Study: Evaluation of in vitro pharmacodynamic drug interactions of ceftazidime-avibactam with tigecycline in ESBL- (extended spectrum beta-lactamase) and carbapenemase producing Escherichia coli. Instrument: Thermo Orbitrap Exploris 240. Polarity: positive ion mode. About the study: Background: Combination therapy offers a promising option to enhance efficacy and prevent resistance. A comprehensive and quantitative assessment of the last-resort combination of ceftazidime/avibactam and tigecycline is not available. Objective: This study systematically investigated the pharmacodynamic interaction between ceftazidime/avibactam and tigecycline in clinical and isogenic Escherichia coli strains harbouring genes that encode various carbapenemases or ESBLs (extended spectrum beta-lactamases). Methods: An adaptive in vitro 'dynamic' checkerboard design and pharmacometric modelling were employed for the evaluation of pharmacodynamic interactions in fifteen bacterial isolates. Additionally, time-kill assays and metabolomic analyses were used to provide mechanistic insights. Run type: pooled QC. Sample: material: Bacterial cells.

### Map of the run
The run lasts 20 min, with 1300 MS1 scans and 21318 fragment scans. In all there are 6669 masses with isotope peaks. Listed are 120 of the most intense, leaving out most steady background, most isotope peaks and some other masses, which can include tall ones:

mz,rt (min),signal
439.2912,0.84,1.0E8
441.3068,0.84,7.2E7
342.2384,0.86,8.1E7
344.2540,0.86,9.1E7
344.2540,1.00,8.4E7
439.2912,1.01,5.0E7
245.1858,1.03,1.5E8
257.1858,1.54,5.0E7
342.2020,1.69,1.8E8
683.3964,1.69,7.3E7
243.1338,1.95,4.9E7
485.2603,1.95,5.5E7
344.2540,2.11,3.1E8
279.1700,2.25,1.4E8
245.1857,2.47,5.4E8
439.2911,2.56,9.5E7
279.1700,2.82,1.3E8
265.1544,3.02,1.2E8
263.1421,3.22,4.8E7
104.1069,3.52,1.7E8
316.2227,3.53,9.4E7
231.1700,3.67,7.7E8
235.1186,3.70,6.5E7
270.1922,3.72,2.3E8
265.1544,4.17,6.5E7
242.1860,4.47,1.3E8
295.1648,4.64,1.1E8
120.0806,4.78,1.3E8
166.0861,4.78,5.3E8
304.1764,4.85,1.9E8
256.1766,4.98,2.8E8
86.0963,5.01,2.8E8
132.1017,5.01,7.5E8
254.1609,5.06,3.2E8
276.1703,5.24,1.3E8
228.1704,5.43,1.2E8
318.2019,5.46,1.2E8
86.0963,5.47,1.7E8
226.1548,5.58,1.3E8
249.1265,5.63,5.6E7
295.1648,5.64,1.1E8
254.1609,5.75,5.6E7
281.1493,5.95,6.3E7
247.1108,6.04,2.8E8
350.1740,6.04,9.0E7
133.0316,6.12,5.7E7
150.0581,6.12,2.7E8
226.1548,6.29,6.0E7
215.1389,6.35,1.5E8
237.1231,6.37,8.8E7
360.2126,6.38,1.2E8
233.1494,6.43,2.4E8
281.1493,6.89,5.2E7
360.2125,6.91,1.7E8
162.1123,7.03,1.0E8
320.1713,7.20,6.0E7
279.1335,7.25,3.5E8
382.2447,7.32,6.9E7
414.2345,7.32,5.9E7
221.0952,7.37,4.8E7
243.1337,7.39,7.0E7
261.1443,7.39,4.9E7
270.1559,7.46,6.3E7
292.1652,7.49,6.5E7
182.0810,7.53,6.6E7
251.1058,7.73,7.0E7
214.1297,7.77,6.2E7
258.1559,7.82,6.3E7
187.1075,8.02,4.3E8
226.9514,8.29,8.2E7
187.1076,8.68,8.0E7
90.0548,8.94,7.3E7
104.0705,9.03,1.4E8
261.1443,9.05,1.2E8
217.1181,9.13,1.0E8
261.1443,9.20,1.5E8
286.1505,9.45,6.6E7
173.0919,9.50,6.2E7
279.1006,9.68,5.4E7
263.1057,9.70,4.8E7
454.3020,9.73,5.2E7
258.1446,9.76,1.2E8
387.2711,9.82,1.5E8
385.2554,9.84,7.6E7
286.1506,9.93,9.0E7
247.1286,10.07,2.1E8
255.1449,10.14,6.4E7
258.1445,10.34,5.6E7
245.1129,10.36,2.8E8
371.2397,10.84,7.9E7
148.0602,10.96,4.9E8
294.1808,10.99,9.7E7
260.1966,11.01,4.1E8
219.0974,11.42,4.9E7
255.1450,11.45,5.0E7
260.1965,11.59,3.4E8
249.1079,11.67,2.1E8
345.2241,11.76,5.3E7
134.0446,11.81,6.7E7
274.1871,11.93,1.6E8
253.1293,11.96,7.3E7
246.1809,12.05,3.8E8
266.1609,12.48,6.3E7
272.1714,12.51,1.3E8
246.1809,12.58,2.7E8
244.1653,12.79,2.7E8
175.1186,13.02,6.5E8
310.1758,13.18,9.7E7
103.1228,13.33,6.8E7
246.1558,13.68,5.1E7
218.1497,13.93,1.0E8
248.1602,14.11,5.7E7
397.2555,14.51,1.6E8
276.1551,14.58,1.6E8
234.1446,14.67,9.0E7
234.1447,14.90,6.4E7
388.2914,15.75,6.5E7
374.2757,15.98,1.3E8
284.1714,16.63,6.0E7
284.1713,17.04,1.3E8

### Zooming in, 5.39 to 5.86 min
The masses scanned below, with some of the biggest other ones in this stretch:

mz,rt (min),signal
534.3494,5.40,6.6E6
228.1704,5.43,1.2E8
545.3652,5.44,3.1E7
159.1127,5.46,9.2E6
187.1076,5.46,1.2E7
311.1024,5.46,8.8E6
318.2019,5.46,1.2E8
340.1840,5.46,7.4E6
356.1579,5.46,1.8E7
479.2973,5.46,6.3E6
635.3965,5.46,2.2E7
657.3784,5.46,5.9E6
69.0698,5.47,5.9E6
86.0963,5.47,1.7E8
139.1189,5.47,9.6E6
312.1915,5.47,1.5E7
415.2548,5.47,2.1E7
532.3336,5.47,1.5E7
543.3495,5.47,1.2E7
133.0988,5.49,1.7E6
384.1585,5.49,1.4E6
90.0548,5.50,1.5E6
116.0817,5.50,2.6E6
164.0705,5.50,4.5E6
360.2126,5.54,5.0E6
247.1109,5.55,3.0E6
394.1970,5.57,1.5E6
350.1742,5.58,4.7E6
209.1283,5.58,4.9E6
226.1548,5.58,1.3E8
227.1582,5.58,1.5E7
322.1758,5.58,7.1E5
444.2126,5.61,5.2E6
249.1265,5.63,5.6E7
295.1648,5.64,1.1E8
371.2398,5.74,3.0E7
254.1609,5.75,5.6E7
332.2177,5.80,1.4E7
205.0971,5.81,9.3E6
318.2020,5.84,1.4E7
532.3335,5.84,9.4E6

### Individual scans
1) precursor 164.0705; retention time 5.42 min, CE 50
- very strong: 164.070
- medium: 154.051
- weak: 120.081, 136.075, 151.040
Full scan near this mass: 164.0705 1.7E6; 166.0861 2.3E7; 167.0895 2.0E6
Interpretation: Likely formula C9H9NO2 ([M+H]+, ion C9H10NO2+).

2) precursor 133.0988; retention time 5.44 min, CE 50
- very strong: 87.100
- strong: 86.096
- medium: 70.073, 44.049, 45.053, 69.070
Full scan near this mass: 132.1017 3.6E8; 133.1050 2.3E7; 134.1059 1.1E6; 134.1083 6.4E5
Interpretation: Low-mass fragments fit 86.096 C5H12N+, 44.049 C2H6N+. Commonly read as 86.096 (leucine or isoleucine immonium), though other structures fit. The spectrum may be mixed.

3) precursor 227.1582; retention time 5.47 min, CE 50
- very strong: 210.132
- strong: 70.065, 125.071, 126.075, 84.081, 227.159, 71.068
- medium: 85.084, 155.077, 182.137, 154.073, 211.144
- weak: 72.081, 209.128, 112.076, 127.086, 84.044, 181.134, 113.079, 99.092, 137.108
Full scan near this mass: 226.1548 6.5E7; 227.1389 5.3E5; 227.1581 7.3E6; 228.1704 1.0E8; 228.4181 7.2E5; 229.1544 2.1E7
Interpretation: Ion formula C11H20N3O2+; adduct and structure open. What was isolated is the M+1 isotope of that ion.

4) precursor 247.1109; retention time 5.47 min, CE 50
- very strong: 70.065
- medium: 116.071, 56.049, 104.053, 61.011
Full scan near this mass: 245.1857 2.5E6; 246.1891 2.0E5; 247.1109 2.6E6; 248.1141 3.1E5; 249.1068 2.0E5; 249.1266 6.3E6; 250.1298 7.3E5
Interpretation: Likely Methionylproline, CSCCC(N)C(=O)N1CCCC1C(=O)O or a close isomer (C10H18N2O3S, [M+H]+). Estimated probability 0.73. Likely class: Carboxylic acids and derivatives.

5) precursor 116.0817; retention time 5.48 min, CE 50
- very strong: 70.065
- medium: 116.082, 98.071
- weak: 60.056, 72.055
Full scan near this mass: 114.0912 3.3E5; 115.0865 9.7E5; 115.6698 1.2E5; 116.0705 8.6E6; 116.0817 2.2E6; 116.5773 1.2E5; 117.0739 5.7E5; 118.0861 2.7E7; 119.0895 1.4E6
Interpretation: Likely formula C4H9N3O ([M+H]+, ion C4H10N3O+). The spectrum may be mixed.

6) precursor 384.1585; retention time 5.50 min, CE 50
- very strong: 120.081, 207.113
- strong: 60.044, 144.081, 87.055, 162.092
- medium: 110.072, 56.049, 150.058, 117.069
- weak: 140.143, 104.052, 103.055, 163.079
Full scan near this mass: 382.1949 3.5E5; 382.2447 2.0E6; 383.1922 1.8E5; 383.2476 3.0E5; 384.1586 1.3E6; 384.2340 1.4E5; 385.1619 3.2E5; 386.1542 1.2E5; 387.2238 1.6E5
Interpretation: Likely Ser-Phe-Met, CSCCC(NC(=O)C(Cc1ccccc1)NC(=O)C(N)CO)C(=O)O or a close isomer (C17H25N3O5S, [M+H]+). Estimated probability 0.72.

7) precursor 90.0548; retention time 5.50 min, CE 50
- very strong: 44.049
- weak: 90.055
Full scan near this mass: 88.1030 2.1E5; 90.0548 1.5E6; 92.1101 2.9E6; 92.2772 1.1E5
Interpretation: Ion formula C3H8NO2+; adduct and structure open. Estimated probability 1.00. Likely class: Carboxylic acids and derivatives. May be an in-source fragment.

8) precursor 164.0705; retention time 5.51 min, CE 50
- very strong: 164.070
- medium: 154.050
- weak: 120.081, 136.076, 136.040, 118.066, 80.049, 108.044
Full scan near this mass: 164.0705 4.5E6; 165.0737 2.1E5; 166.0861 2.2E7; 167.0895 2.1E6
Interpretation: Ion formula C9H10NO2+; adduct and structure open. Estimated probability 1.00. Likely class: Pyridines and derivatives.
Chance of each structure for C9H9NO2 [M+H]+: 2-cyclopropylpyridine-4-carboxylic acid, O=C(O)c1ccnc(C2CC2)c1: 0.19; not listed: 0.81

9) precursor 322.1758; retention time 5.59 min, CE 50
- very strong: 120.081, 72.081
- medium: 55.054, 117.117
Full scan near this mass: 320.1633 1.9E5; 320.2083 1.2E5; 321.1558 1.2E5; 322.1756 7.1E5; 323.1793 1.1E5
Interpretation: Likely formula C16H23N3O4 ([M+H]+, ion C16H24N3O4+). Estimated probability 1.00.
Chance of each structure for C16H23N3O4 [M+H]+: Val-Phe-Gly, CC(C)C(N)C(=O)NC(Cc1ccccc1)C(=O)NCC(=O)O: 0.12; not listed: 0.88

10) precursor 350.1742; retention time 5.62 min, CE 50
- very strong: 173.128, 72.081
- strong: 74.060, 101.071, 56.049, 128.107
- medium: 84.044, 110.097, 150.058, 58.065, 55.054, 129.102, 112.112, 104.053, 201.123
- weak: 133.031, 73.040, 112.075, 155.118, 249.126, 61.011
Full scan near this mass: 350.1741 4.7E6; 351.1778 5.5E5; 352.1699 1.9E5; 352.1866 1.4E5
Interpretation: Tentatively Thr-Val-Met, CSCCC(NC(=O)C(NC(=O)C(N)C(C)O)C(C)C)C(=O)O or a related isomer (C14H27N3O5S, [M+H]+). Estimated probability 0.68. Likely class: Carboxylic acids and derivatives.

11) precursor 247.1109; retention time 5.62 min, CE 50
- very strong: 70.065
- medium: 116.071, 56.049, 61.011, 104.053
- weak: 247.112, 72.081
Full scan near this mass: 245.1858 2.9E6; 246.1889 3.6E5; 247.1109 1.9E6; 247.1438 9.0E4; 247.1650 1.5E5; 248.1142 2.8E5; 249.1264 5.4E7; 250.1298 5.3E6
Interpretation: Likely Methionylproline, CSCCC(N)C(=O)N1CCCC1C(=O)O or a close isomer (C10H18N2O3S, [M+H]+). Estimated probability 0.73. Likely class: Carboxylic acids and derivatives.

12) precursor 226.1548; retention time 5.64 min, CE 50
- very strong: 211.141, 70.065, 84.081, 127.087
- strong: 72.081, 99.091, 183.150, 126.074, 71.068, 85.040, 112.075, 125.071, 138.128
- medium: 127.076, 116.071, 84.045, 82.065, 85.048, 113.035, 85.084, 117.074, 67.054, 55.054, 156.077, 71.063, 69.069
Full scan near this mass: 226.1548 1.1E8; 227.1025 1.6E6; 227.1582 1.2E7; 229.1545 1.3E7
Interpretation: Ion formula C11H20N3O2+; adduct and structure open. Estimated probability 0.94.

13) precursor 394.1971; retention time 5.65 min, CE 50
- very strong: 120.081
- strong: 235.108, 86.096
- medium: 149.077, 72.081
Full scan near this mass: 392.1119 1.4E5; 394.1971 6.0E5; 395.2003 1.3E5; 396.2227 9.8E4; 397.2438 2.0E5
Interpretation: Likely formula C19H27N3O6 ([M+H]+, ion C19H28N3O6+). Estimated probability 1.00.
Chance of each structure for C19H27N3O6 [M+H]+: Asp-Phe-Leu, CC(C)CC(NC(=O)C(Cc1ccccc1)NC(=O)C(N)CC(=O)O)C(=O)O: 0.06; Phe-Asp-Leu, CC(C)CC(NC(=O)C(CC(=O)O)NC(=O)C(N)Cc1ccccc1)C(=O)O: 0.04; Phe-Asp-Ile, CCC(C)C(NC(=O)C(CC(=O)O)NC(=O)C(N)Cc1ccccc1)C(=O)O: 0.04; not listed: 0.86

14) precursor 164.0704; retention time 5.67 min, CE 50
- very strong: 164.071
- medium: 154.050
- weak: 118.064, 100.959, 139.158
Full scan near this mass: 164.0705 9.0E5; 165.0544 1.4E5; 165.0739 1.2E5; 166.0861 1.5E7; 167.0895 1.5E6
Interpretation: Likely formula C9H9NO2 ([M+H]+, ion C9H10NO2+).

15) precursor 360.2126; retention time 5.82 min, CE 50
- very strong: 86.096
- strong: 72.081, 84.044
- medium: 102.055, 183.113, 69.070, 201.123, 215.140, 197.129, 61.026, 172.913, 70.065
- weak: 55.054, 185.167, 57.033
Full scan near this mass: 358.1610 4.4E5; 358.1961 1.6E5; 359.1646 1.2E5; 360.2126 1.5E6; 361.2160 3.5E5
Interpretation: Tentatively Glu-Val-Leu, CC(C)CC(NC(=O)C(NC(=O)C(N)CCC(=O)O)C(C)C)C(=O)O or a related isomer (C16H29N3O6, [M+H]+). Estimated probability 0.52. Likely class: Polypeptides.

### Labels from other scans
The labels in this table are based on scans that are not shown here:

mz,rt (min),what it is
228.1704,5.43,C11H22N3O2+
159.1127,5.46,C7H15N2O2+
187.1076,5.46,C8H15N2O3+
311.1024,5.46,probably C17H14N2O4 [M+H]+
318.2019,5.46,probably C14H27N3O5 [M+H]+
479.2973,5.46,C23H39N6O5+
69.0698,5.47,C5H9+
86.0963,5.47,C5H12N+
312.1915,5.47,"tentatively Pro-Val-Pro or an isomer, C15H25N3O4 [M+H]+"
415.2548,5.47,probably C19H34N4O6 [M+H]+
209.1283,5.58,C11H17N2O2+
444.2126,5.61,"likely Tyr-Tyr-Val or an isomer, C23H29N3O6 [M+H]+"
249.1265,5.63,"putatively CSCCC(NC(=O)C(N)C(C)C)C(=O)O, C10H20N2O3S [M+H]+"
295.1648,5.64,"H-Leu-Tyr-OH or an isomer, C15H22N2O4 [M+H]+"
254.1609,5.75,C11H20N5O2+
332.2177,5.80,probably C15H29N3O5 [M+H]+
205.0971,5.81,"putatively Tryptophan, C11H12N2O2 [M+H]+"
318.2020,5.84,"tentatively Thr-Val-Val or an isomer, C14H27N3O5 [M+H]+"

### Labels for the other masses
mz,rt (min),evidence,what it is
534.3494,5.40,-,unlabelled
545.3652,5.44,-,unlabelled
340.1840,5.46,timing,probably [M+Na]+ of the molecule that gives 318.2019 (C14H27N3O5)
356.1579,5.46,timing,probably [M+K]+ of the molecule that gives 318.2019 (C14H27N3O5)
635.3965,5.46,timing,probably [2M+H]+ of the molecule that gives 318.2019 (C14H27N3O5)
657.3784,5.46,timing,probably [2M+Na]+ of the molecule that gives 318.2019 (C14H27N3O5)
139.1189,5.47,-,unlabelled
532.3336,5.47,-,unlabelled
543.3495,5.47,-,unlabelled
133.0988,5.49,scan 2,unlabelled
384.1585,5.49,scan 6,"likely Ser-Phe-Met or an isomer, C17H25N3O5S [M+H]+"
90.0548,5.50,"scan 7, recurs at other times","C3H8NO2+ (perhaps background, or a peak's tail)"
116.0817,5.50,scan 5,probably C4H9N3O [M+H]+ (the spectrum may be mixed)
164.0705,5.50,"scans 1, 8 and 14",probably C9H9NO2 [M+H]+
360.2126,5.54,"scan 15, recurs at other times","tentatively Glu-Val-Leu or an isomer, C16H29N3O6 [M+H]+ (perhaps background, or a peak's tail)"
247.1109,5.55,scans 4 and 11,"likely Methionylproline or an isomer, C10H18N2O3S [M+H]+"
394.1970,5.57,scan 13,probably C19H27N3O6 [M+H]+
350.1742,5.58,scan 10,"tentatively Thr-Val-Met or an isomer, C14H27N3O5S [M+H]+"
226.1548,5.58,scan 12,C11H20N3O2+
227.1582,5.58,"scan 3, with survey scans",probably an isotope peak of 226.1548
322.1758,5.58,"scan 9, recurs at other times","probably C16H23N3O4 [M+H]+ (perhaps background, or a peak's tail)"
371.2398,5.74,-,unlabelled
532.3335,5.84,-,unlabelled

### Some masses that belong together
- At 5.46 min, 5 masses probably come from one molecule, C14H27N3O5: 318.2019 [M+H]+, 340.1840 [M+Na]+, 356.1579 [M+K]+, 635.3965 [2M+H]+ and 657.3784 [2M+Na]+.